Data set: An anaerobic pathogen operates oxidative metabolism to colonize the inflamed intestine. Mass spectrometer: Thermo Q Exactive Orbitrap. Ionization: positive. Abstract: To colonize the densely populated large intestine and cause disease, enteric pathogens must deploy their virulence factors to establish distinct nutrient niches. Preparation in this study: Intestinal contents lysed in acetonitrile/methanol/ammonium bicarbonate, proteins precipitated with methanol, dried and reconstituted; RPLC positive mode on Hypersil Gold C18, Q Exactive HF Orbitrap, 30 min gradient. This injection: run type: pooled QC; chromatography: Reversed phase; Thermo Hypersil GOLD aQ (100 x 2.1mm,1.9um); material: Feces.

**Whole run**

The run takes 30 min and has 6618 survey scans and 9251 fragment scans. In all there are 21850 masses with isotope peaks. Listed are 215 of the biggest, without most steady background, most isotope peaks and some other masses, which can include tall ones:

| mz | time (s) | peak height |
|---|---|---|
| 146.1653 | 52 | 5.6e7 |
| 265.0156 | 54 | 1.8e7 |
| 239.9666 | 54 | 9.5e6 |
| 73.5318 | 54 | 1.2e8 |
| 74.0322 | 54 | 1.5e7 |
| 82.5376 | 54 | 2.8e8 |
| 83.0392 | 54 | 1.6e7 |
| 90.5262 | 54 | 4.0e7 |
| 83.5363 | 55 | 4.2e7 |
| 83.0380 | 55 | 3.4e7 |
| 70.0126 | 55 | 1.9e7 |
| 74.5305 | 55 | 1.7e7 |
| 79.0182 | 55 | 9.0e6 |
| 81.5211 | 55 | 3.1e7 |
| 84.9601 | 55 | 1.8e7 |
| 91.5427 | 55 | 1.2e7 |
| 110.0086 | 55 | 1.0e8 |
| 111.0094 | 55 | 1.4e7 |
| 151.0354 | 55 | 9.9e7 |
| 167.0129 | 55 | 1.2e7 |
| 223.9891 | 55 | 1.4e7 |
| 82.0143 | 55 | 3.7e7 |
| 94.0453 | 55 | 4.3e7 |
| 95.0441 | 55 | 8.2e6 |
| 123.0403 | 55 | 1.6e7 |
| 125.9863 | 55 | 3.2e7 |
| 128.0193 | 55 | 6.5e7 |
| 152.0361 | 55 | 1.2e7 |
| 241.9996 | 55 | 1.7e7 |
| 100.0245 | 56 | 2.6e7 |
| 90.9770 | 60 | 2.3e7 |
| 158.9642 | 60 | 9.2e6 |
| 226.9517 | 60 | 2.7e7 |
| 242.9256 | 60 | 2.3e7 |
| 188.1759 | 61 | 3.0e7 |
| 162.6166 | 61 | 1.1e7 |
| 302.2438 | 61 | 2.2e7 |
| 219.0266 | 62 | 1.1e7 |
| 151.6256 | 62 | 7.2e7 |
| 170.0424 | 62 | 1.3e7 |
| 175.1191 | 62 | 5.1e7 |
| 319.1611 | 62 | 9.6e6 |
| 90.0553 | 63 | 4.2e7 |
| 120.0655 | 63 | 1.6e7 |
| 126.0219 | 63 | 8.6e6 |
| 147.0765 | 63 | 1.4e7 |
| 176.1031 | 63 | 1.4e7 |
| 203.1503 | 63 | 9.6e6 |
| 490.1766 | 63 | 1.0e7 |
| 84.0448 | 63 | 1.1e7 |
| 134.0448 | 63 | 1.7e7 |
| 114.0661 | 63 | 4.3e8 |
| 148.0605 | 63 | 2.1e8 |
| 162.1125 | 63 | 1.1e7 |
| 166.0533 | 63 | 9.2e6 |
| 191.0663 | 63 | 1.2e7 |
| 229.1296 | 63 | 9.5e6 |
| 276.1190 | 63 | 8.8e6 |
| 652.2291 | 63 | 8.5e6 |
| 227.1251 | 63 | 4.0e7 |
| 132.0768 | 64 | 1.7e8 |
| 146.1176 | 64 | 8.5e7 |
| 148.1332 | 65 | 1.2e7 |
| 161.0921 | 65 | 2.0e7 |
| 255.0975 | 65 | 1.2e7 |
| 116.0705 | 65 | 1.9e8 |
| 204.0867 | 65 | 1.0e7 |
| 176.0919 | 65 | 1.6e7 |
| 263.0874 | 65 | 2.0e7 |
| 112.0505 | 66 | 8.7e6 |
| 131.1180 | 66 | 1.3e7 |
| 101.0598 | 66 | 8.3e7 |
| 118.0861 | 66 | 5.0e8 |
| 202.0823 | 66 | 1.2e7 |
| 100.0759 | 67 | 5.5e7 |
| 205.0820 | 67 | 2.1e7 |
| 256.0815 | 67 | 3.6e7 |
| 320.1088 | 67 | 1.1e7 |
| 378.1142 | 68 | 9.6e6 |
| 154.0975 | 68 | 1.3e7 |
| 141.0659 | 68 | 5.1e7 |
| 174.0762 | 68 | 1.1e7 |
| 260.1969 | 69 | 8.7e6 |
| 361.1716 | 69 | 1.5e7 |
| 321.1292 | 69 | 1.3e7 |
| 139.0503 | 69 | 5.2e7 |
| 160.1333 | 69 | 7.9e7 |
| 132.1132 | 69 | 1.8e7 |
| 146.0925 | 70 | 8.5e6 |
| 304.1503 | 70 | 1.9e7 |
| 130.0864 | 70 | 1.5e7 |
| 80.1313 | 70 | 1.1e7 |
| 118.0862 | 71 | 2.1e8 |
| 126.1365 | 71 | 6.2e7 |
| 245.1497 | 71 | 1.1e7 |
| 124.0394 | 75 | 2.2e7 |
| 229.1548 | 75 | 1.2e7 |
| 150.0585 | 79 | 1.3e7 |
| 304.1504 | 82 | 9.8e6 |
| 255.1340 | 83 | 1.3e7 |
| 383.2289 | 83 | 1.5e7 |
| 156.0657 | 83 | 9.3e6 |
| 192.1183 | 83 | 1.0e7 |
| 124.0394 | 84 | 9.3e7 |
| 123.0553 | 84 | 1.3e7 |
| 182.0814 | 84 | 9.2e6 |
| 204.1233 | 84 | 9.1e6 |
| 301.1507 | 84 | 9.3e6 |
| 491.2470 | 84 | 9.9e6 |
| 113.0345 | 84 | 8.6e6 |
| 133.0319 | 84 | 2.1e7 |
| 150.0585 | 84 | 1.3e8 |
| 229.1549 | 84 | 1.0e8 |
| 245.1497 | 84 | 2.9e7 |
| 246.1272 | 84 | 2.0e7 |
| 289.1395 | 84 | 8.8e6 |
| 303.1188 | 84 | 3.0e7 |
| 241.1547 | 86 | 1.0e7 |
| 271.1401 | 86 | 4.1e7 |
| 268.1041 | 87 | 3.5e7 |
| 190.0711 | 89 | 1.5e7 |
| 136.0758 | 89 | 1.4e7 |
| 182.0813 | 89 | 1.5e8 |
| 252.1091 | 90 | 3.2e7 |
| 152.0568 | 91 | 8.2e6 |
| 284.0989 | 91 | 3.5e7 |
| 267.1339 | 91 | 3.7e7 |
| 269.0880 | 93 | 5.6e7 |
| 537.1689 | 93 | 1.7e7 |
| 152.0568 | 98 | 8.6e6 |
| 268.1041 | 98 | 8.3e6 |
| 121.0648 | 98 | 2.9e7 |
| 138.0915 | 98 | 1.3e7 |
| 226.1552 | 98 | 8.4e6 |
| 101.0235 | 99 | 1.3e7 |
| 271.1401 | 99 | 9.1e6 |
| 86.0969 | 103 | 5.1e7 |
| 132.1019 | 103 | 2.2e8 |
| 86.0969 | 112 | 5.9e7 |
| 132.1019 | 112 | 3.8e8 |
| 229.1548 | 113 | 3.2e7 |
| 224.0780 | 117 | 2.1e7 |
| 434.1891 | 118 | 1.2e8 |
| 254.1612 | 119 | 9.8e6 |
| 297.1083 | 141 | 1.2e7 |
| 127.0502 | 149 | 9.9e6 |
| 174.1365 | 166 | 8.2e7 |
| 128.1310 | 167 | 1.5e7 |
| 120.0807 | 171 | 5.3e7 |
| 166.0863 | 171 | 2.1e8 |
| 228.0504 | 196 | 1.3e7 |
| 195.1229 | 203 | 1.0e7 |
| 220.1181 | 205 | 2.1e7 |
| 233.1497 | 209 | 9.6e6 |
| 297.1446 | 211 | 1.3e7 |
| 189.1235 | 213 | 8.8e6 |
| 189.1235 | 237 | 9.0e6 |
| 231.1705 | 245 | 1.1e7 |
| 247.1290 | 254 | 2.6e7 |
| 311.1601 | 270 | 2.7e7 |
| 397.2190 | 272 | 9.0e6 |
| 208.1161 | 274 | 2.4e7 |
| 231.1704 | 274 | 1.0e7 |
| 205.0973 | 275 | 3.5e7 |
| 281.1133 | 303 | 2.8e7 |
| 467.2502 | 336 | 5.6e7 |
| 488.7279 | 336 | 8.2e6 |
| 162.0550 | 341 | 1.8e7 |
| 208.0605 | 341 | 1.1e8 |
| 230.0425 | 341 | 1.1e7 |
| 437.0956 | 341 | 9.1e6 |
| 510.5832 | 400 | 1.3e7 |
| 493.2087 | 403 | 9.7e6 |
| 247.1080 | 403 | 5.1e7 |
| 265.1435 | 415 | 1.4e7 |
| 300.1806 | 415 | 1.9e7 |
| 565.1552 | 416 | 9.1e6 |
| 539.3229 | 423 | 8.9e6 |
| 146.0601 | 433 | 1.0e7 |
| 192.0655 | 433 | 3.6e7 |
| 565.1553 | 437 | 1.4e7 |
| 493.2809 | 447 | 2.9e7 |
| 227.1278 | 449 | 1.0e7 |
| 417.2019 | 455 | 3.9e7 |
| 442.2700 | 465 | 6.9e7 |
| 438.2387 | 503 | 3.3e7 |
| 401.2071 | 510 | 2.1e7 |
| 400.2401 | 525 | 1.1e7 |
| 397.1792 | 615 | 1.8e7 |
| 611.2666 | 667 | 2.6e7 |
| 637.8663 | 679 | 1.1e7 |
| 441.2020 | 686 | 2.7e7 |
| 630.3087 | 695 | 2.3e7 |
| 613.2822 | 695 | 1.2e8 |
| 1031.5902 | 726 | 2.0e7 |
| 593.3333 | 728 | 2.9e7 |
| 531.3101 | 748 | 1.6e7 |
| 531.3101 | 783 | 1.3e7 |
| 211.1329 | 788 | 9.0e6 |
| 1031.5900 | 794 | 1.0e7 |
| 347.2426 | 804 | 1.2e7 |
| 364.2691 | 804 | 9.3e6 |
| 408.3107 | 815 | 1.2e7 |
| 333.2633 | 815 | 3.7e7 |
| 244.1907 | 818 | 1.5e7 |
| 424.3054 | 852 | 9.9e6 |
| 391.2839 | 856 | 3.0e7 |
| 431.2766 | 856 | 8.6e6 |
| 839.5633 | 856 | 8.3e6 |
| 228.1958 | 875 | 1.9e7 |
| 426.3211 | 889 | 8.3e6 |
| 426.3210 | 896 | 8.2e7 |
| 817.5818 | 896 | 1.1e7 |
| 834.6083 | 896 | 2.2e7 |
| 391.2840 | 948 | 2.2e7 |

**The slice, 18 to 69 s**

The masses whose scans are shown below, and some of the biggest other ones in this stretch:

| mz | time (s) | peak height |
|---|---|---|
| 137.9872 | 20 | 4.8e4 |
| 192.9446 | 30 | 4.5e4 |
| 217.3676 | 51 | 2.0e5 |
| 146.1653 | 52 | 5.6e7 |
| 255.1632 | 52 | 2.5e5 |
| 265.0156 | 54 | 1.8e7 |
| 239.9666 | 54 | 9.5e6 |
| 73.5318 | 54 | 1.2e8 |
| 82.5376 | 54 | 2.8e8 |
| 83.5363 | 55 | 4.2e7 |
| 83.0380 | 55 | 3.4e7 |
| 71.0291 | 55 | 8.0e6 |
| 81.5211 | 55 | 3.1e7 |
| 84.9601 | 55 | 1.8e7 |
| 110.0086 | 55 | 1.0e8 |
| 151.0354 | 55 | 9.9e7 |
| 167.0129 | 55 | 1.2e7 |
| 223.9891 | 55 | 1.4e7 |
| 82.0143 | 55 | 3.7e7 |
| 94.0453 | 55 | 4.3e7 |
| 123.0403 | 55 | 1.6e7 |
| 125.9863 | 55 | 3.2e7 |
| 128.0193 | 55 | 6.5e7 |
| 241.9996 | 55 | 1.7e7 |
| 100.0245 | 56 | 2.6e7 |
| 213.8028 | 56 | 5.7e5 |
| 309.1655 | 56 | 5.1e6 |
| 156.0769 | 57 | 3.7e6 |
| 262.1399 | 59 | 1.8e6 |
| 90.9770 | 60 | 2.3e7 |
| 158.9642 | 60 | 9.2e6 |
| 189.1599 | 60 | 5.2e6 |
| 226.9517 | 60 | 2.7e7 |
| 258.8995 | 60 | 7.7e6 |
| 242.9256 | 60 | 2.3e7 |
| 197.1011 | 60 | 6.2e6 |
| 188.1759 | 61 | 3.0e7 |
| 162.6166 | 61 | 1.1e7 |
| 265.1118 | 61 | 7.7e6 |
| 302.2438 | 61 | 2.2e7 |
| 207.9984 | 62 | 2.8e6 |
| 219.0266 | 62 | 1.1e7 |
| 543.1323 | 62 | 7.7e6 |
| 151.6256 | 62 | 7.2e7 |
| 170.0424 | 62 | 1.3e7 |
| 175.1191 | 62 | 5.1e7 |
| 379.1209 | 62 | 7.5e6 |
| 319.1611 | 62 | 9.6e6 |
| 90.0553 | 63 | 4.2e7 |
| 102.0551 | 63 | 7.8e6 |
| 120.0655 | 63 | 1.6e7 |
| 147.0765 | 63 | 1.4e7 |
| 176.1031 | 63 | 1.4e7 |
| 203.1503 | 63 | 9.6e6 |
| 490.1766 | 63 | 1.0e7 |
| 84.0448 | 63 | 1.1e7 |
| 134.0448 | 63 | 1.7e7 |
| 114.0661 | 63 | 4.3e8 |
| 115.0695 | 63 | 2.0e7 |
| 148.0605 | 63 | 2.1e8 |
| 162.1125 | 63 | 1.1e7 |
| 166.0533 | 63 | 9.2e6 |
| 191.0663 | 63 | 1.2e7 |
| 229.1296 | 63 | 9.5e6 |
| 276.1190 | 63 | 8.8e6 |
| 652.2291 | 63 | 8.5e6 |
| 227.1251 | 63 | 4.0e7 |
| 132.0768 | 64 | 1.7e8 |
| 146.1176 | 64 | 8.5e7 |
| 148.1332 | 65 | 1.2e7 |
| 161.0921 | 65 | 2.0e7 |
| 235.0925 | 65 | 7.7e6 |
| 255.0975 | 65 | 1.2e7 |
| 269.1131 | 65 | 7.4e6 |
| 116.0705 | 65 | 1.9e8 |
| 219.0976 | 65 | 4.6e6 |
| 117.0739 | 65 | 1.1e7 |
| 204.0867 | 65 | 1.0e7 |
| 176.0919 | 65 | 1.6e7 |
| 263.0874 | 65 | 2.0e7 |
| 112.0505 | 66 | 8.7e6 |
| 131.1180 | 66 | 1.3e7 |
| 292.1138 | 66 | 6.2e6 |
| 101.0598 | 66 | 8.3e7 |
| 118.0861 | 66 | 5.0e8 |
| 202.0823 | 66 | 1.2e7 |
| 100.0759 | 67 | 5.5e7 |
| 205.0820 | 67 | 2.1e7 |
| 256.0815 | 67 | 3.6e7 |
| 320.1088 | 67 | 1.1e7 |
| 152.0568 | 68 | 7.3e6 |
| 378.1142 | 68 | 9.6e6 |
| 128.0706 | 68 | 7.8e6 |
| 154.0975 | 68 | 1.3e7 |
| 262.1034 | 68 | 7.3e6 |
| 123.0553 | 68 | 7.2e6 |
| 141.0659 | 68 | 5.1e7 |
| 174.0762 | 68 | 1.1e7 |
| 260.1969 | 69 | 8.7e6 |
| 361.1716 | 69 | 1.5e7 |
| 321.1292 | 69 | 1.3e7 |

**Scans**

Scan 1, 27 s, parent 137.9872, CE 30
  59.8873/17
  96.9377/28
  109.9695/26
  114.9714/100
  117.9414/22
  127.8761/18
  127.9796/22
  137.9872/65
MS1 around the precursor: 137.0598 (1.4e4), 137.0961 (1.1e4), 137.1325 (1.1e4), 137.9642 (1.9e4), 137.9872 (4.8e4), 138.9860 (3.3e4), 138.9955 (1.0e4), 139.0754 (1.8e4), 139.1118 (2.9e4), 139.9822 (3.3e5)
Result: Likely inorganic or metal-containing ion. Estimated probability 0.80.

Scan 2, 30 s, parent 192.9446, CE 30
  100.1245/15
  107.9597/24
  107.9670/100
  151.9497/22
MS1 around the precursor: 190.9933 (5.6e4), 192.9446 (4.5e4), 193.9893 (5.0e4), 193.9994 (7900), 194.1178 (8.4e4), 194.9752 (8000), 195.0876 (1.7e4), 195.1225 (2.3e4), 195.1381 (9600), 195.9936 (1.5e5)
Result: Likely inorganic or metal-containing ion. Estimated probability 0.80.

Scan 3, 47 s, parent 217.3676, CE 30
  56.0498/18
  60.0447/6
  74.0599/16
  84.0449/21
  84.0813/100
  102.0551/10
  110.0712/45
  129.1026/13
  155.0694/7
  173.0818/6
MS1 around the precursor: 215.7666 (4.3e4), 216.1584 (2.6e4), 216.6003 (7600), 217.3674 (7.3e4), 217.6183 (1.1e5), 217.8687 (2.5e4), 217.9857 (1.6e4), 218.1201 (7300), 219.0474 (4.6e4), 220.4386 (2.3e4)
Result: No confident formula. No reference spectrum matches. The spectrum may be mixed.

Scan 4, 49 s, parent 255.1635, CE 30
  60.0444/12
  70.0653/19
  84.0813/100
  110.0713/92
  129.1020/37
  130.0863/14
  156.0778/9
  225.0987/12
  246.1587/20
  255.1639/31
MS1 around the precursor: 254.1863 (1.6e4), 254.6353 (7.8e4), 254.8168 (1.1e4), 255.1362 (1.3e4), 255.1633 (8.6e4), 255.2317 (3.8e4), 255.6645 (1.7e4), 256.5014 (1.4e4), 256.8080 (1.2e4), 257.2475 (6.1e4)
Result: Low-mass fragments fit 110.0713 C5H8N3+, 84.0813 C5H10N+, 70.0653 C4H8N+. Possible markers: 110.0713 (histidine immonium), 84.0813 (lysine or pipecolate immonium), 70.0653 (proline immonium). No confident formula. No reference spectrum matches. The spectrum may be mixed.

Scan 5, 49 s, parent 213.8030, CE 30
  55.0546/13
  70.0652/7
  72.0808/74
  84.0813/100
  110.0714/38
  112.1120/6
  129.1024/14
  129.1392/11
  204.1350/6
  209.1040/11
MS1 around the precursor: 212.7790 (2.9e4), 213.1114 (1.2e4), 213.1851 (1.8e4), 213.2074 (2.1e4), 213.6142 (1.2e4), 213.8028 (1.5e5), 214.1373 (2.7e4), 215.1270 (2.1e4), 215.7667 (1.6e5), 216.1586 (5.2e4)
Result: No confident formula. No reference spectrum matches.

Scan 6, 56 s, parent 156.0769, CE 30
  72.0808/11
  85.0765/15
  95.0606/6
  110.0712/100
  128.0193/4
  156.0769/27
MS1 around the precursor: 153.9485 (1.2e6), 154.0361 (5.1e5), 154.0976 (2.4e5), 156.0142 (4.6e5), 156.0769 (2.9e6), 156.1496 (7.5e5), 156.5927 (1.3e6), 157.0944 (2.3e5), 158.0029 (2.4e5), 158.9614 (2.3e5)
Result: Tentative: histidine (C6H9N3O2, [M+H]+), NC(Cc1cnc[nH]1)C(=O)O, or a close isomer.
Assigned peaks:
- 156.0769 = C6H10N3O2+ precursor
- 110.0712 = C5H8N3+
- 95.0606 = C5H7N2+

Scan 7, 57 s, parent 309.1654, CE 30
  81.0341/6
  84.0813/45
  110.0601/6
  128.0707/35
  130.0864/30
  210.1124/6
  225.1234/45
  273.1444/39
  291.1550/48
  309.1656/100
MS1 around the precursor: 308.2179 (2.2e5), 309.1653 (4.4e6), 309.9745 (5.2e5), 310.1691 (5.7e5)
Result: fructosyl-lysine, C12H24N2O7, [M+H]+, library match (level 2). SMILES C(CCCNCC(=O)C(O)C(O)C(O)CO)C(N)C(=O)O.
Assigned peaks:
- 309.1656 = C12H25N2O7+ precursor
- 291.1550 = C12H23N2O6+
- 273.1444 = C12H21N2O5+
- 225.1234 = C11H17N2O3+
- 130.0864 = C6H12NO2+
- 128.0707 = C6H10NO2+
- 110.0601 = C6H8NO+
- 84.0813 = C5H10N+
- 81.0341 = C5H5O+

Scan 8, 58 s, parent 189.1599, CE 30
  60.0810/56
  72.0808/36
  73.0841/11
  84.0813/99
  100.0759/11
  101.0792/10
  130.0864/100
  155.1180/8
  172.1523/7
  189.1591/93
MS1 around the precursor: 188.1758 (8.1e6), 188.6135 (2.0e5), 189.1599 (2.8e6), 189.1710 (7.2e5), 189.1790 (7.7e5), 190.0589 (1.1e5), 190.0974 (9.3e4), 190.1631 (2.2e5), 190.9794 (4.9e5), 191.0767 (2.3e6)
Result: C9H20N2O2, [M+H]+: Nepsilon,nepsilon,nepsilon-trimethyllysine or an isomer (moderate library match). C[N+](C)(C)CCCCC(N)C(=O)[O-].
Assigned peaks:
- 189.1591 = C9H21N2O2+ precursor
- 130.0864 = C6H12NO2+
- 84.0813 = C5H10N+
- 60.0810 = C3H10N+

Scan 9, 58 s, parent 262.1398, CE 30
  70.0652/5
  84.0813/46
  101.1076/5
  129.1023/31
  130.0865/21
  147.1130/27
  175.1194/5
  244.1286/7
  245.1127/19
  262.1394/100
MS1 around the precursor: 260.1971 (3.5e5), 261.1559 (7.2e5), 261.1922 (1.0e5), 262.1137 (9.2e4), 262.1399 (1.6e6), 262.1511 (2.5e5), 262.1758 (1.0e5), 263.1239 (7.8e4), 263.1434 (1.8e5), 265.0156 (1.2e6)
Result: Likely formula C10H19N3O5 ([M+H]+, ion C10H20N3O5+). Estimated probability 0.95.
Candidates for C10H19N3O5 [M+H]+, with the chance of each:
- Aspartylysine, NCCCCC(NC(=O)CC(N)C(=O)O)C(=O)O 48%
- Alpha-Aspartyl-lysine, NCCCCC(NC(=O)C(N)CC(=O)O)C(=O)O 3%
- something else 49%
Assigned peaks:
- 262.1394 = C10H20N3O5+ precursor
- 245.1127 = C10H17N2O5+
- 244.1286 = C10H18N3O4+
- 147.1130 = C6H15N2O2+
- 130.0865 = C6H12NO2+
- 129.1023 = C6H13N2O+
- 101.1076 = C5H13N2+
- 84.0813 = C5H10N+
- 70.0652 = C4H8N+

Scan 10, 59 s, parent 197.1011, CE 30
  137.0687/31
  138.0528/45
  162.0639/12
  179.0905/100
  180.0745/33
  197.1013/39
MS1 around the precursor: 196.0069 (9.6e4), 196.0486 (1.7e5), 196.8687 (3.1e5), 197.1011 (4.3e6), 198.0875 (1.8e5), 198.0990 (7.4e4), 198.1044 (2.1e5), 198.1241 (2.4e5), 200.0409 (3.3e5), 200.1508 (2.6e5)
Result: Putatively Arginine (C6H14N4O2, [M+Na]+): C(N)(CCCNC(=N)N)C(=O)O.
Assigned peaks:
- 197.1013 = C6H14N4NaO2+ precursor
- 180.0745 = C6H11N3NaO2+
- 179.0905 = C6H12N4NaO+
- 138.0528 = C5H9NNaO2+
- 137.0687 = C5H10N2NaO+

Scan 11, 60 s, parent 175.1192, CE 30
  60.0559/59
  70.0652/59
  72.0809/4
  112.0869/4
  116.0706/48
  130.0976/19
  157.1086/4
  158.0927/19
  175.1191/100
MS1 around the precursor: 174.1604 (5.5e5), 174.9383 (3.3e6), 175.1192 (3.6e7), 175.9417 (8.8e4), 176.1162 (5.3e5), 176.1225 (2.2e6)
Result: [M+H]+, C6H14N4O2, N=C(N)NCCCC(N)C(=O)O, Arginine [level 2].
Assigned peaks:
- 175.1191 = C6H15N4O2+ precursor
- 158.0927 = C6H12N3O2+
- 157.1086 = C6H13N4O+
- 130.0976 = C5H12N3O+
- 116.0706 = C5H10NO2+
- 112.0869 = C5H10N3+
- 72.0809 = C4H10N+
- 70.0652 = C4H8N+

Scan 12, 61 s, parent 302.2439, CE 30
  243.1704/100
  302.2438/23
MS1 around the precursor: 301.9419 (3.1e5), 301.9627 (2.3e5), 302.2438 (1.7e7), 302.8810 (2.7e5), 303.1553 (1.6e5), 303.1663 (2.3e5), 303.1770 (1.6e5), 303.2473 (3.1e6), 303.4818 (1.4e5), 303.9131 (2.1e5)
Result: Precursor loses C3H9N to 243.1704. Ranked ion formulas (unconfirmed): C15H32N3O3+, score 0.88. The first would be C15H31N3O3 as [M+H]+. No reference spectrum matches.

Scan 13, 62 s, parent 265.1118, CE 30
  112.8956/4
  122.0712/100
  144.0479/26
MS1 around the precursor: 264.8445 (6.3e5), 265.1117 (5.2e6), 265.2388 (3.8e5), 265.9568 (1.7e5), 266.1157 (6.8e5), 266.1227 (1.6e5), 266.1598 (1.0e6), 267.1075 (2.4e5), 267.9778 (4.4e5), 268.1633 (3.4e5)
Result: Composition C12H17N4OS+; not identified further. Estimated probability 1.00.
Assigned peaks:
- 144.0479 = C6H10NOS+
- 122.0712 = C6H8N3+

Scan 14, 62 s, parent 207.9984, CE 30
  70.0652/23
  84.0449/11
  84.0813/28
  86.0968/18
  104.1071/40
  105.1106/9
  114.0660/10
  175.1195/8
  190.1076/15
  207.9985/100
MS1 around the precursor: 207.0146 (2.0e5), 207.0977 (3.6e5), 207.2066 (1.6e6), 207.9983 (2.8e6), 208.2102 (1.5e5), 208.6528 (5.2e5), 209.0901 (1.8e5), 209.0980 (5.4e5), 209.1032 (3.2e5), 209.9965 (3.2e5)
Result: Composition C5H8KNNaO4+; not identified further. Another ion of the same compound would help confirm this.

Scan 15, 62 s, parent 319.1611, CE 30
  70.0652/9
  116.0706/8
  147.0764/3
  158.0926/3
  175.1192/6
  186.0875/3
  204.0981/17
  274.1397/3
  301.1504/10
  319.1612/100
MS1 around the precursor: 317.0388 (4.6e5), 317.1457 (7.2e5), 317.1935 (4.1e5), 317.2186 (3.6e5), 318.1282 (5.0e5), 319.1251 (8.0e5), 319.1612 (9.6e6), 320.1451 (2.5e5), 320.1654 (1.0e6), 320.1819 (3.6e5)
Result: Likely formula C12H22N4O6 ([M+H]+, ion C12H23N4O6+). Estimated probability 0.85.
Candidates for C12H22N4O6 [M+H]+, with the chance of each:
- Imidazolone A, NC(CCCN=C1NC(=O)C(CC(O)C(O)CO)N1)C(=O)O 32%
- NC1=NC(CC(O)C(O)CO)C(=O)N1CCCC(N)C(=O)O 9%
- N=C1NC(=O)C(CC(O)C(O)CO)N1CCCC(N)C(=O)O 7%
- CC1(O)NC(=NCCCC(N)C(=O)O)NC(C)(C(=O)O)C1O 4%
- something else 48%
Assigned peaks:
- 319.1612 = C12H23N4O6+ precursor
- 301.1504 = C12H21N4O5+
- 274.1397 = C11H20N3O5+
- 204.0981 = C7H14N3O4+
- 186.0875 = C7H12N3O3+
- 175.1192 = C6H15N4O2+
- 158.0926 = C6H12N3O2+
- 147.0764 = C5H11N2O3+
- 116.0706 = C5H10NO2+
- 70.0652 = C4H8N+

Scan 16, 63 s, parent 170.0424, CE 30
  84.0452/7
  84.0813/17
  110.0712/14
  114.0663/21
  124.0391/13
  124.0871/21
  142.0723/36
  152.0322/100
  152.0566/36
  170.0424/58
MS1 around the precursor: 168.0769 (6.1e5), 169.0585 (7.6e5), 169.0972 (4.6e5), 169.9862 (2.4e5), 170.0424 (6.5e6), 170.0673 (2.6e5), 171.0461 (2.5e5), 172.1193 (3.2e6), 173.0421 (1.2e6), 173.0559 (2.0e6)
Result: [M+Na]+ of C5H9NO4, probably glutamic acid, NC(CCC(=O)O)C(=O)O.

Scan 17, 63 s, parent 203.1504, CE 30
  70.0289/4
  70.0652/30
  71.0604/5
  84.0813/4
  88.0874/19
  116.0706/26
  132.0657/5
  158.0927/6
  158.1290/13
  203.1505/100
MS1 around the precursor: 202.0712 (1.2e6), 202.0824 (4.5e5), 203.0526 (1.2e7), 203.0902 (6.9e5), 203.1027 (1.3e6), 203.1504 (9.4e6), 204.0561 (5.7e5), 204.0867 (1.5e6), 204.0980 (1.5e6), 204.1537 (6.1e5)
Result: Tentatively Symmetric dimethylarginine, CN=C(NC)NCCCC(N)C(=O)O (C8H18N4O2, [M+H]+). Estimated probability 0.52. The spectrum may be mixed.
Candidates for C8H18N4O2 [M+H]+, with the chance of each:
- Symmetric dimethylarginine, CN=C(NC)NCCCC(N)C(=O)O 52%
- N,N-dimethylarginine, [H]N=C(NCCCC(N)C(=O)O)N(C)C 12%
- something else 36%
Assigned peaks:
- 203.1505 = C8H19N4O2+ precursor
- 158.1290 = C7H16N3O+
- 158.0927 = C6H12N3O2+
- 116.0706 = C5H10NO2+
- 88.0874 = C3H10N3+
- 84.0813 = C5H10N+
- 71.0604 = C3H7N2+
- 70.0652 = C4H8N+
- 70.0289 = C3H4NO+

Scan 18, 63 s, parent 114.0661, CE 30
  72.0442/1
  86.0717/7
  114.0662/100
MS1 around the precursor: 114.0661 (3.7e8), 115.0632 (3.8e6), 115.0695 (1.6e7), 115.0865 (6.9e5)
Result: Composition C4H8N3O+; not identified further. May be an in-source fragment. Estimated probability 0.99.
Assigned peaks:
- 114.0662 = C4H8N3O+ precursor
- 86.0717 = C3H8N3+
- 72.0442 = C3H6NO+

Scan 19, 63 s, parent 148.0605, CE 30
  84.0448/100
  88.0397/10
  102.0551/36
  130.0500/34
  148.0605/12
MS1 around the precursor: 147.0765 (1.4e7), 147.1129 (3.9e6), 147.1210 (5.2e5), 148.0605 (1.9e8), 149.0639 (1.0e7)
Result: Appears at about the same time as scan 16, and the two masses fit one molecule, C5H9NO4, as [M+Na]+ there and [M+H]+ here. Level 2: glutamic acid | C5H9NO4 | [M+H]+ | NC(CCC(=O)O)C(=O)O.
Assigned peaks:
- 148.0605 = C5H10NO4+ precursor
- 130.0500 = C5H8NO3+
- 102.0551 = C4H8NO2+
- 84.0448 = C4H6NO+

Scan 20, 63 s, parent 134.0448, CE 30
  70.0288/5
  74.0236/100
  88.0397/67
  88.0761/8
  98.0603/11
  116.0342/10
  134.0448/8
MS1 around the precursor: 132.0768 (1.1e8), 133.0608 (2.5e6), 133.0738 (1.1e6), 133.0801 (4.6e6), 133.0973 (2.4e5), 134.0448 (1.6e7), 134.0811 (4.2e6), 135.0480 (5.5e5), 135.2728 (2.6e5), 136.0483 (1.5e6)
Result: Neutral formula C4H7NO4 ([M+H]+); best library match Aspartic acid, SMILES NC(CC(=O)O)C(=O)O.
Assigned peaks:
- 134.0448 = C4H8NO4+ precursor
- 116.0342 = C4H6NO3+
- 88.0397 = C3H6NO2+
- 74.0236 = C2H4NO2+
- 70.0288 = C3H4NO+

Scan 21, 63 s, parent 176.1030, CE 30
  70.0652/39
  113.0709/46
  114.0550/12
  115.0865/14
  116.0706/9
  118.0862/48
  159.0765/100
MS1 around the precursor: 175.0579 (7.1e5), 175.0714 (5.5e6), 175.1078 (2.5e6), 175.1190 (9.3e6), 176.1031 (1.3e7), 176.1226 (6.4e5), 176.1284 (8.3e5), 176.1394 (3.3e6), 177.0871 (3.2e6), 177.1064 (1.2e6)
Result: Neutral formula C6H13N3O3 ([M+H]+); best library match Citrulline, SMILES NC(=O)NCCCC(N)C(=O)O.
Assigned peaks:
- 159.0765 = C6H11N2O3+
- 118.0862 = C5H12NO2+
- 116.0706 = C5H10NO2+
- 115.0865 = C5H11N2O+
- 114.0550 = C5H8NO2+
- 113.0709 = C5H9N2O+
- 70.0652 = C4H8N+

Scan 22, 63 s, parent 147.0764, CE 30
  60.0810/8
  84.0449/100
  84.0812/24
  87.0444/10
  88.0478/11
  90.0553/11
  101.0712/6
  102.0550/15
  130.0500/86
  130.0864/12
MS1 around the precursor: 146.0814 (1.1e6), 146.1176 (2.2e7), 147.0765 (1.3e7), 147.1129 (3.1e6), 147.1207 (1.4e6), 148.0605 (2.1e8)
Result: Comes out with scan 15, which has this ion among its fragments, so it may be a piece formed before the scan. Without that clue: Level 2: Glutamine | C5H10N2O3 | [M+H]+ | NC(=O)CCC(N)C(=O)O.
Assigned peaks:
- 130.0500 = C5H8NO3+
- 102.0550 = C4H8NO2+
- 101.0712 = C4H9N2O+
- 84.0449 = C4H6NO+

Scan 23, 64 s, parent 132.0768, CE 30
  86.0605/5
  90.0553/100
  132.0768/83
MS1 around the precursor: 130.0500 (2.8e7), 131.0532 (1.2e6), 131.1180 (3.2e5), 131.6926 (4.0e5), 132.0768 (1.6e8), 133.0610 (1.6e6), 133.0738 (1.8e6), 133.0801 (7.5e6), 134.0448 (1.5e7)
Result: [M+H]+ of C4H9N3O2, probably Creatine, CN(CC(=O)O)C(=N)N. Estimated probability 0.85. Class: Carboxylic acids and derivatives.
Candidates for C4H9N3O2 [M+H]+, with the chance of each:
- Creatine, CN(CC(=O)O)C(=N)N 85%
- something else 15%
Assigned peaks:
- 132.0768 = C4H10N3O2+ precursor
- 90.0553 = C3H8NO2+

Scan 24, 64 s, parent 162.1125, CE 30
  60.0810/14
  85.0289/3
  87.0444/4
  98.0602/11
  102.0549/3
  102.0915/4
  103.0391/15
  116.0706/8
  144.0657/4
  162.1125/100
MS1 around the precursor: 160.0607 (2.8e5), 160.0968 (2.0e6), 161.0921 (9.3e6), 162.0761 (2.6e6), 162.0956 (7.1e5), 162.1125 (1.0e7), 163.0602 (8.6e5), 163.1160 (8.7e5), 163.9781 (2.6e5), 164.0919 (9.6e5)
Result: Composition C7H16NO3+; not identified further. Estimated probability 1.00.
Assigned peaks:
- 162.1125 = C7H16NO3+ precursor
- 116.0706 = C5H10NO2+
- 103.0391 = C4H7O3+
- 102.0915 = C5H12NO+
- 102.0549 = C4H8NO2+
- 98.0602 = C5H8NO+
- 87.0444 = C4H7O2+
- 85.0289 = C4H5O2+
- 60.0810 = C3H10N+

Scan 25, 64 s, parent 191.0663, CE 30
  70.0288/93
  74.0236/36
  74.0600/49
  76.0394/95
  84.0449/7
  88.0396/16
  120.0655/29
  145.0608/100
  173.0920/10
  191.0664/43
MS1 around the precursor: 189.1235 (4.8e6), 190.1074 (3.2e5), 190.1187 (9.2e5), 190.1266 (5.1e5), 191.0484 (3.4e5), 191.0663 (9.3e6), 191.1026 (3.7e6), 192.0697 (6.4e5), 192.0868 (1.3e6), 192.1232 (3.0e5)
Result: Likely formula C6H10N2O5 ([M+H]+, ion C6H11N2O5+). Estimated probability 0.99.
Candidates for C6H10N2O5 [M+H]+, with the chance of each:
- H-ASP(GLY-OH)-OH, NC(CC(=O)NCC(=O)O)C(=O)O 31%
- NC(CC(=O)O)C(=O)NCC(=O)O 7%
- something else 62%
Assigned peaks:
- 191.0664 = C6H11N2O5+ precursor
- 145.0608 = C5H9N2O3+
- 120.0655 = C4H10NO3+
- 88.0396 = C3H6NO2+
- 84.0449 = C4H6NO+
- 76.0394 = C2H6NO2+
- 74.0600 = C3H8NO+
- 74.0236 = C2H4NO2+
- 70.0288 = C3H4NO+

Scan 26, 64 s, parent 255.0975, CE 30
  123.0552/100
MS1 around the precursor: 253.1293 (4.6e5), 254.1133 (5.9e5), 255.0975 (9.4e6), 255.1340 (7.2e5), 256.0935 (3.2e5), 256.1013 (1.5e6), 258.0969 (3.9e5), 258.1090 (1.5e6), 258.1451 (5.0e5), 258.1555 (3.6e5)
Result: Putatively Nicotinamide riboside (C11H15N2O5, [M]+): c1cc(C(N)=O)c[n+](C2OC(CO)C(O)C2O)c1.
Assigned peaks:
- 123.0552 = C6H7N2O+

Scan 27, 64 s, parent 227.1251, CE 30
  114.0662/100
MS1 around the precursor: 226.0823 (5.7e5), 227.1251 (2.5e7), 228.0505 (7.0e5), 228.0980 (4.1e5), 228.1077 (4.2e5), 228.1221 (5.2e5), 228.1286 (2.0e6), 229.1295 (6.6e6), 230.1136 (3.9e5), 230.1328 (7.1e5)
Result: Composition C8H15N6O2+; not identified further. Estimated probability 0.99.
Assigned peaks:
- 114.0662 = C4H8N3O+

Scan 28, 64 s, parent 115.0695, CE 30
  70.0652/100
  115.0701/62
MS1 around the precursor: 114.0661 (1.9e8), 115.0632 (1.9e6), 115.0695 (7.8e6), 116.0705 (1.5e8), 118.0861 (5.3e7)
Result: Composition C4H8N3O+; not identified further. The selected precursor is its M+1 isotope peak.

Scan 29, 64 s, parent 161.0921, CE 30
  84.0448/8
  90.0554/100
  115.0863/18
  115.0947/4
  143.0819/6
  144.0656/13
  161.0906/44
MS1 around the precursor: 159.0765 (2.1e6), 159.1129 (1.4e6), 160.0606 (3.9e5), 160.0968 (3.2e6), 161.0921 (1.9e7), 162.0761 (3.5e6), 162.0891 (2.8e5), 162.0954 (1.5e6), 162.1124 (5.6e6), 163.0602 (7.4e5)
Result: Likely alanyl-L-alanine, CC(N)C(=O)NC(C)C(=O)O or a close isomer (C6H12N2O3, [M+H]+). Estimated probability 0.73.
Assigned peaks:
- 161.0906 = C6H13N2O3+ precursor
- 144.0656 = C6H10NO3+
- 143.0819 = C6H11N2O2+
- 115.0863 = C5H11N2O+
- 90.0554 = C3H8NO2+
- 84.0448 = C4H6NO+

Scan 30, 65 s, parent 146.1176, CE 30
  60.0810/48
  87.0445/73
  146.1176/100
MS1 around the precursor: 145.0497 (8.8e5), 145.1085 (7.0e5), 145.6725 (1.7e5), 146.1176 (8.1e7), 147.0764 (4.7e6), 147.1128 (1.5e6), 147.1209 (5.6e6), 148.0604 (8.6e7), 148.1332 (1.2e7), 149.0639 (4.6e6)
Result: Tentatively Deoxycarnitine, C[N+](C)(C)CCCC(=O)O (C7H16NO2, [M]+). Estimated probability 0.62.
Candidates for C7H16NO2 [M]+, with the chance of each:
- Deoxycarnitine, C[N+](C)(C)CCCC(=O)O 62%
- Acetylcholine, CC(=O)OCC[N+](C)(C)C 10%
- something else 28%
Assigned peaks:
- 146.1176 = C7H16NO2+ precursor
- 87.0445 = C4H7O2+
- 60.0810 = C3H10N+

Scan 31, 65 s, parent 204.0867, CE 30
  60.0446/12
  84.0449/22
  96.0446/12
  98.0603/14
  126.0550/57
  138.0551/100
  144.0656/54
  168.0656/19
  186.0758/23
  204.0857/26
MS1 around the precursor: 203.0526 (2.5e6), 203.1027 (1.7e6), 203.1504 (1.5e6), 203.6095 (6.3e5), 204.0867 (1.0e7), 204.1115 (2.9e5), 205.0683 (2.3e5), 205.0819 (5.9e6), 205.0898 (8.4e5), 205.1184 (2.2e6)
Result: Putatively N-acetylglucosamine (C8H15NO6, [M+H-H2O]+): CC(O)=NC1C(O)OC(CO)C(O)C1O Alternative with the same formula: N-Acetyl-D-Mannosamine (CC(=O)NC(C=O)C(O)C(O)C(O)CO).
Assigned peaks:
- 204.0857 = C8H14NO5+ precursor
- 186.0758 = C8H12NO4+
- 168.0656 = C8H10NO3+
- 144.0656 = C6H10NO3+
- 138.0551 = C7H8NO2+
- 126.0550 = C6H8NO2+
- 98.0603 = C5H8NO+
- 96.0446 = C5H6NO+
- 84.0449 = C4H6NO+
- 60.0446 = C2H6NO+

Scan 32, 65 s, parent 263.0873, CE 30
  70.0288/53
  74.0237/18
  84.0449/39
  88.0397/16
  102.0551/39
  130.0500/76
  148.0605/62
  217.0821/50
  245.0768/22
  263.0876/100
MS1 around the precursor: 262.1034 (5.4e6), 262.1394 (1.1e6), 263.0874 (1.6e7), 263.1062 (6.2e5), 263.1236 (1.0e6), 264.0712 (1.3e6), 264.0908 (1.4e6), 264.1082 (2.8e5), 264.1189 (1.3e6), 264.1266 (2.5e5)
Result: Composition C9H15N2O7+; not identified further. Estimated probability 1.00.
Assigned peaks:
- 263.0876 = C9H15N2O7+ precursor
- 245.0768 = C9H13N2O6+
- 217.0821 = C8H13N2O5+
- 148.0605 = C5H10NO4+
- 130.0500 = C5H8NO3+
- 102.0551 = C4H8NO2+
- 88.0397 = C3H6NO2+
- 84.0449 = C4H6NO+
- 74.0237 = C2H4NO2+
- 70.0288 = C3H4NO+

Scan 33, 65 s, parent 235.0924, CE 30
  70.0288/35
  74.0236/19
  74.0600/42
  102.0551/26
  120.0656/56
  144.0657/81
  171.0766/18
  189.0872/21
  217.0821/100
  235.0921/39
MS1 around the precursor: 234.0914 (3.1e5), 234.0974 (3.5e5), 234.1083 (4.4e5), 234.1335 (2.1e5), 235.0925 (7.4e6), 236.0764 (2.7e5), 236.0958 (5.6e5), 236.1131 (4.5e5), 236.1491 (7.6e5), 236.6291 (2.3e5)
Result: Tentatively beta-aspartyl-threonine, CC(O)C(NC(=O)CC(N)C(=O)O)C(=O)O or a related isomer (C8H14N2O6, [M+H]+). Estimated probability 0.51.
Candidates for C8H14N2O6 [M+H]+, with the chance of each:
- beta-aspartyl-threonine, CC(O)C(NC(=O)CC(N)C(=O)O)C(=O)O 38%
- aspartylthreonine, CC(O)C(NC(=O)C(N)CC(=O)O)C(=O)O 9%
- something else 53%
Assigned peaks:
- 235.0921 = C8H15N2O6+ precursor
- 217.0821 = C8H13N2O5+
- 189.0872 = C7H13N2O4+
- 171.0766 = C7H11N2O3+
- 144.0657 = C6H10NO3+
- 120.0656 = C4H10NO3+
- 102.0551 = C4H8NO2+
- 74.0600 = C3H8NO+
- 74.0236 = C2H4NO2+
- 70.0288 = C3H4NO+

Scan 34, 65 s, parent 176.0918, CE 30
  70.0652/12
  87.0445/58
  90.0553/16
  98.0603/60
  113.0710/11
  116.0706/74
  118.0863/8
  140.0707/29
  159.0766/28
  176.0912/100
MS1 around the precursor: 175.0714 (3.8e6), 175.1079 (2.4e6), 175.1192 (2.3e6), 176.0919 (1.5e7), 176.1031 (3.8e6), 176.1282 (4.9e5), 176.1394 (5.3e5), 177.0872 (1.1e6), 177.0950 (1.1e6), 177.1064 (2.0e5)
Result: Tentatively Spermidic acid, O=C(O)CCCNCCC(=O)O (C7H13NO4, [M+H]+). Estimated probability 0.70.
Candidates for C7H13NO4 [M+H]+, with the chance of each:
- Spermidic acid, O=C(O)CCCNCCC(=O)O 70%
- something else 30%
Assigned peaks:
- 176.0912 = C7H14NO4+ precursor
- 140.0707 = C7H10NO2+
- 118.0863 = C5H12NO2+
- 116.0706 = C5H10NO2+
- 98.0603 = C5H8NO+
- 90.0553 = C3H8NO2+
- 87.0445 = C4H7O2+
- 70.0652 = C4H8N+

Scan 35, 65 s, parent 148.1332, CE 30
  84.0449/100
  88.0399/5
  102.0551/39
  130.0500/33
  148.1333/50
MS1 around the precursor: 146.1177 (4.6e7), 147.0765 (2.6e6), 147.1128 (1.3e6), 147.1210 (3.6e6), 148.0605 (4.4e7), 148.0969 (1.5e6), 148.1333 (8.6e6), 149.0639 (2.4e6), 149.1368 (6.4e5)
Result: Tentative composition C7H18NO2+. The call may need more than this one scan. Much of the strong signal is not assigned to this ion. The spectrum may be mixed.

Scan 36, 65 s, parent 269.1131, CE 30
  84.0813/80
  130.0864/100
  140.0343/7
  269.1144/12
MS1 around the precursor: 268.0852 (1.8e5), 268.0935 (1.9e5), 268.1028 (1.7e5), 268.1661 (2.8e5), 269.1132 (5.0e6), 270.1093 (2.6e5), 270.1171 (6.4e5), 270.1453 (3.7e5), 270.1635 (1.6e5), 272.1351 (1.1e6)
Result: Likely formula C12H16N2O5 ([M+H]+, ion C12H17N2O5+). Estimated probability 0.87. Class: Carboxylic acids and derivatives.
Candidates for C12H16N2O5 [M+H]+, with the chance of each:
- NC(CCCCn1cc(C(=O)O)ccc1=O)C(=O)O 25%
- NC(CCCCn1c(C(=O)O)cccc1=O)C(=O)O (in silico) 3%
- something else 72%
Assigned peaks:
- 269.1144 = C12H17N2O5+ precursor
- 140.0343 = C6H6NO3+
- 130.0864 = C6H12NO2+
- 84.0813 = C5H10N+

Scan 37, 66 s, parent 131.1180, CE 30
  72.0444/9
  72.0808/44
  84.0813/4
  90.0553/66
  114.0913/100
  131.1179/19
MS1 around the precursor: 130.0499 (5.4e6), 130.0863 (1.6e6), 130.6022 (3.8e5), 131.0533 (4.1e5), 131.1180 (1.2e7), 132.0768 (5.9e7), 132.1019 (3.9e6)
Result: Level 2: N-acetylputrescine | C6H14N2O | [M+H]+ | CC(=O)NCCCCN.
Assigned peaks:
- 131.1179 = C6H15N2O+ precursor
- 114.0913 = C6H12NO+
- 84.0813 = C5H10N+
- 72.0808 = C4H10N+
- 72.0444 = C3H6NO+

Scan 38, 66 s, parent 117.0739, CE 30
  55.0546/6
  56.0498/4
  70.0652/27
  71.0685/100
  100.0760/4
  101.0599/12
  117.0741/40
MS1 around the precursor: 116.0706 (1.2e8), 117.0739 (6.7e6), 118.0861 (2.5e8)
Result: Precursor loses CH2O2 to 71.0685. Low-mass fragments fit 55.0546 C4H7+. No confident formula. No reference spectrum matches.

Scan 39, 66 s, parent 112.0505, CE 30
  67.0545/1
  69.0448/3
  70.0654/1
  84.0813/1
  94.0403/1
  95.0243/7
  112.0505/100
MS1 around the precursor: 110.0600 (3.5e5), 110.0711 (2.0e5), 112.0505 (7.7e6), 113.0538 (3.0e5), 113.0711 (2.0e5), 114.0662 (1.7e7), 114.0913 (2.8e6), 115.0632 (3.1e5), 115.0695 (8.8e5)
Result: Composition C4H6N3O+; not identified further. Estimated probability 1.00.
Assigned peaks:
- 112.0505 = C4H6N3O+ precursor
- 95.0243 = C4H3N2O+
- 94.0403 = C4H4N3+
- 69.0448 = C3H5N2+

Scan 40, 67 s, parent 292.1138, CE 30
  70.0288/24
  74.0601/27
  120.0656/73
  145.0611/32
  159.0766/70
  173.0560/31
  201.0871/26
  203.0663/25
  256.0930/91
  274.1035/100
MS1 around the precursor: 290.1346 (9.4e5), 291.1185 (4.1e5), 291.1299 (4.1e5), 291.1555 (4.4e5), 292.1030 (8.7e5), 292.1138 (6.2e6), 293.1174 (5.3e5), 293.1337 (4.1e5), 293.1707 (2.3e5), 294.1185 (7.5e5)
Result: Likely formula C10H17N3O7 ([M+H]+, ion C10H18N3O7+). Estimated probability 1.00.
Candidates for C10H17N3O7 [M+H]+, with the chance of each:
- Asp-Gly-Thr, CC(O)C(NC(=O)CNC(=O)C(N)CC(=O)O)C(=O)O 11%
- something else 89%
Assigned peaks:
- 274.1035 = C10H16N3O6+
- 256.0930 = C10H14N3O5+
- 203.0663 = C7H11N2O5+
- 201.0871 = C8H13N2O4+
- 173.0560 = C6H9N2O4+
- 159.0766 = C6H11N2O3+
- 145.0611 = C5H9N2O3+
- 120.0656 = C4H10NO3+
- 74.0601 = C3H8NO+
- 70.0288 = C3H4NO+

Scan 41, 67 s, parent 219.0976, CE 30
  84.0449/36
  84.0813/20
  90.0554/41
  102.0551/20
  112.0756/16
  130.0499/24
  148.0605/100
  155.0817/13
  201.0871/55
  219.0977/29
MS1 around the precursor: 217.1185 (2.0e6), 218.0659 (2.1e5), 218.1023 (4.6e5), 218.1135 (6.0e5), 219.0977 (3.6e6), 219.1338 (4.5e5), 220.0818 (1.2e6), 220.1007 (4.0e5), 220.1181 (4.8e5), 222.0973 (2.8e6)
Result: Likely formula C8H14N2O5 ([M+H]+, ion C8H15N2O5+). Estimated probability 0.98.
Candidates for C8H14N2O5 [M+H]+, with the chance of each:
- Alanine glutamate, CC(N)C(=O)NC(CCC(=O)O)C(=O)O 47%
- r-glutamyl alanine, CC(NC(=O)C(N)CCC(=O)O)C(=O)O 4%
- something else 49%
Assigned peaks:
- 219.0977 = C8H15N2O5+ precursor
- 201.0871 = C8H13N2O4+
- 155.0817 = C7H11N2O2+
- 148.0605 = C5H10NO4+
- 130.0499 = C5H8NO3+
- 112.0756 = C6H10NO+
- 102.0551 = C4H8NO2+
- 90.0554 = C3H8NO2+
- 84.0813 = C5H10N+
- 84.0449 = C4H6NO+

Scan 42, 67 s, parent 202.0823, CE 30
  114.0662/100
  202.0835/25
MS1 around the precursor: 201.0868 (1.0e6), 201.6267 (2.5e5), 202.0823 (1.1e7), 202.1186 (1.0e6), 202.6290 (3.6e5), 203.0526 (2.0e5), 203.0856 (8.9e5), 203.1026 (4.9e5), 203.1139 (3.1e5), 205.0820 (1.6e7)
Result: Likely formula C7H11N3O4 ([M+H]+, ion C7H12N3O4+). Estimated probability 0.82.
Assigned peaks:
- 202.0835 = C7H12N3O4+ precursor
- 114.0662 = C4H8N3O+

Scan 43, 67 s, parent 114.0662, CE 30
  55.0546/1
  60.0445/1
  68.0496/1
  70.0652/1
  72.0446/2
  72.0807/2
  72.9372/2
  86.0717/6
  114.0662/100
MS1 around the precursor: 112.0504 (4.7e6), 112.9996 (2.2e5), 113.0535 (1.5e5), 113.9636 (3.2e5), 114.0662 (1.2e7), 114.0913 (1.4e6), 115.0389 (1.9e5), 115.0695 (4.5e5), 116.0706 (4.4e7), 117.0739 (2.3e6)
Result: Composition C4H8N3O+; not identified further. May be an in-source fragment. Estimated probability 0.99.
Assigned peaks:
- 114.0662 = C4H8N3O+ precursor
- 86.0717 = C3H8N3+
- 72.0446 = C3H6NO+
- 60.0445 = C2H6NO+

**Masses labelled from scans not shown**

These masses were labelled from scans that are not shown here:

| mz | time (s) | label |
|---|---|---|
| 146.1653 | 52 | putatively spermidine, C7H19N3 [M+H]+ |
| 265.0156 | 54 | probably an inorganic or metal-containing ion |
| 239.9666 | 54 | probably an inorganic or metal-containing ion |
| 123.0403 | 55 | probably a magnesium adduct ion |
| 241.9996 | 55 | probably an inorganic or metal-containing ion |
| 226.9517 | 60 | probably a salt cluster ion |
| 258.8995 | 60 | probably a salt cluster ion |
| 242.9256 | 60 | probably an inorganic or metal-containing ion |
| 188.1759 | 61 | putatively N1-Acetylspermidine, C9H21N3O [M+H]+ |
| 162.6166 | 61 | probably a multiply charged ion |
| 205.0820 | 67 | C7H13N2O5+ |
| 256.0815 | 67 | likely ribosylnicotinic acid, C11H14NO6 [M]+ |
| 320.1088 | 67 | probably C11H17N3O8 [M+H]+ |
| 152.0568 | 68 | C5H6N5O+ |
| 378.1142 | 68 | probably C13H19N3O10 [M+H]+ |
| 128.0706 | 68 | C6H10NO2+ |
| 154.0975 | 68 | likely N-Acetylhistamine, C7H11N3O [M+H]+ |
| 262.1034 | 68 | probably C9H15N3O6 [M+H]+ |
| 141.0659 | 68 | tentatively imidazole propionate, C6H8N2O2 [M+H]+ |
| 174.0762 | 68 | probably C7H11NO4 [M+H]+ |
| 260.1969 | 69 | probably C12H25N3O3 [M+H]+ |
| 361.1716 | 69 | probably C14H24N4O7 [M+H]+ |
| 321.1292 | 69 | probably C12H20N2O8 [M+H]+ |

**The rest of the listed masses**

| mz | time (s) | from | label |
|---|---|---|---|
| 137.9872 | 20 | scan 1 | probably an inorganic or metal-containing ion |
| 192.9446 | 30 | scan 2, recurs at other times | probably an inorganic or metal-containing ion (perhaps background, or a peak's tail) |
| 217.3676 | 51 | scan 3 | not assigned |
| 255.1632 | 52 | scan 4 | not assigned |
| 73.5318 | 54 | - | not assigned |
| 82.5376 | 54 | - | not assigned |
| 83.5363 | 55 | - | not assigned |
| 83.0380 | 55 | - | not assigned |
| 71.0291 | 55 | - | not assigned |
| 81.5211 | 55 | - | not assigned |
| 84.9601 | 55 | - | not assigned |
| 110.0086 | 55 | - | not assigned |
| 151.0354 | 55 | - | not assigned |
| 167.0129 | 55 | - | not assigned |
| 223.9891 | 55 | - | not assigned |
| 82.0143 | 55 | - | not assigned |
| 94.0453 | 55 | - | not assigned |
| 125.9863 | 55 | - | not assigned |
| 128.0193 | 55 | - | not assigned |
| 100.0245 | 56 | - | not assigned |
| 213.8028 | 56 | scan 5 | not assigned |
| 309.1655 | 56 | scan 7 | putatively fructosyl-lysine, C12H24N2O7 [M+H]+ |
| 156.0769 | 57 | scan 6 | tentatively histidine or an isomer, C6H9N3O2 [M+H]+ |
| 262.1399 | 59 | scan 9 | probably C10H19N3O5 [M+H]+ |
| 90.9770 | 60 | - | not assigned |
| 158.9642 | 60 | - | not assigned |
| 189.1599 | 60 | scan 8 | tentatively Nepsilon,nepsilon,nepsilon-trimethyllysine or an isomer, C9H20N2O2 [M+H]+ |
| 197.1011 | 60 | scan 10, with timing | probably [M+Na]+ of the molecule that gives 175.1191 (putatively Arginine) |
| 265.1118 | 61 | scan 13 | C12H17N4OS+ |
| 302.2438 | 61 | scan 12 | not assigned |
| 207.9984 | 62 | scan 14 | probably C5H8KNNaO4+ |
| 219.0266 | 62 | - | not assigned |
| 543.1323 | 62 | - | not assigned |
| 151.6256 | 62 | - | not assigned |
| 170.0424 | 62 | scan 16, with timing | probably [M+Na]+ of the molecule that gives 148.0605 (putatively glutamic acid) |
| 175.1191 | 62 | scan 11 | putatively Arginine, C6H14N4O2 [M+H]+ |
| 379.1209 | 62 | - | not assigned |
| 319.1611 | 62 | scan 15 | probably C12H22N4O6 [M+H]+ |
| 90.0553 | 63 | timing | probably an in-source fragment of the molecule that gives 132.0768 (likely Creatine) |
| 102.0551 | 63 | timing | probably an in-source fragment of the molecule that gives 148.0605 (putatively glutamic acid) |
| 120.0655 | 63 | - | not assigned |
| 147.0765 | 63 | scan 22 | putatively Glutamine, C5H10N2O3 [M+H]+ |
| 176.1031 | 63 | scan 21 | putatively Citrulline, C6H13N3O3 [M+H]+ |
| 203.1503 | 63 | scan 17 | tentatively Symmetric dimethylarginine, C8H18N4O2 [M+H]+ (the spectrum may be mixed) |
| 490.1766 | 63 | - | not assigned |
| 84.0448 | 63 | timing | probably an in-source fragment of the molecule that gives 148.0605 (putatively glutamic acid) |
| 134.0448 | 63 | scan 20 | putatively Aspartic acid, C4H7NO4 [M+H]+ |
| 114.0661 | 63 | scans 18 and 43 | C4H8N3O+ |
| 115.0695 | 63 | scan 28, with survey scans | probably an isotope peak of 114.0661 |
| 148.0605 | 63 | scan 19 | putatively glutamic acid, C5H9NO4 [M+H]+ |
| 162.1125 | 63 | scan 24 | C7H16NO3+ |
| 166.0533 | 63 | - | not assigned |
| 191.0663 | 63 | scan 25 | probably C6H10N2O5 [M+H]+ |
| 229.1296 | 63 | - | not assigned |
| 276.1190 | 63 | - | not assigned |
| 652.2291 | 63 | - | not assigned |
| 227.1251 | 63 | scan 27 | C8H15N6O2+ |
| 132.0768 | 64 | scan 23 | likely Creatine, C4H9N3O2 [M+H]+ |
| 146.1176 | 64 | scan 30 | tentatively Deoxycarnitine, C7H16NO2 [M]+ |
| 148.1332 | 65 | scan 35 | tentatively C7H18NO2+ (the spectrum may be mixed) |
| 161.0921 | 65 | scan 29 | likely alanyl-L-alanine or an isomer, C6H12N2O3 [M+H]+ |
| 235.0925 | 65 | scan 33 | tentatively beta-aspartyl-threonine or an isomer, C8H14N2O6 [M+H]+ |
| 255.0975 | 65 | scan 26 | putatively Nicotinamide riboside, C11H15N2O5 [M]+ |
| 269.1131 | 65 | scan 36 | probably C12H16N2O5 [M+H]+ |
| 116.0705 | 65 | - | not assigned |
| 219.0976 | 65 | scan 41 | probably C8H14N2O5 [M+H]+ |
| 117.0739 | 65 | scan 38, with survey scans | probably an isotope peak of 116.0705 |
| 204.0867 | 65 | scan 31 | putatively N-acetylglucosamine or an isomer, C8H15NO6 [M+H-H2O]+ |
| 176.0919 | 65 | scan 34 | tentatively Spermidic acid, C7H13NO4 [M+H]+ |
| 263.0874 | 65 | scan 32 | C9H15N2O7+ |
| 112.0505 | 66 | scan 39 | C4H6N3O+ |
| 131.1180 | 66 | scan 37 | putatively N-acetylputrescine, C6H14N2O [M+H]+ |
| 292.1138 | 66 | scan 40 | probably C10H17N3O7 [M+H]+ |
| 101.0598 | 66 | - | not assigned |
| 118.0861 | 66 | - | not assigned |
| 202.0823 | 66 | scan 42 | probably C7H11N3O4 [M+H]+ |
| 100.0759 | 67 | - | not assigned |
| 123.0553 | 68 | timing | probably [M+H-H2O]+ of the molecule that gives 141.0659 (tentatively imidazole propionate) |

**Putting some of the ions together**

- At 62 s, 2 masses probably come from one molecule, putatively Arginine (C6H14N4O2): 175.1191 [M+H]+ and 197.1011 [M+Na]+.
- At 63 s, 4 masses probably come from one molecule, putatively glutamic acid (C5H9NO4): 148.0605 [M+H]+, 170.0424 [M+Na]+, 84.0448 fragment and 102.0551 fragment.
- At 64 s, 2 masses probably come from one molecule, likely Creatine (C4H9N3O2): 132.0768 [M+H]+ and 90.0553 fragment.
- At 68 s, 2 masses probably come from one molecule, tentatively imidazole propionate (C6H8N2O2): 141.0659 [M+H]+ and 123.0553 [M+H-H2O]+.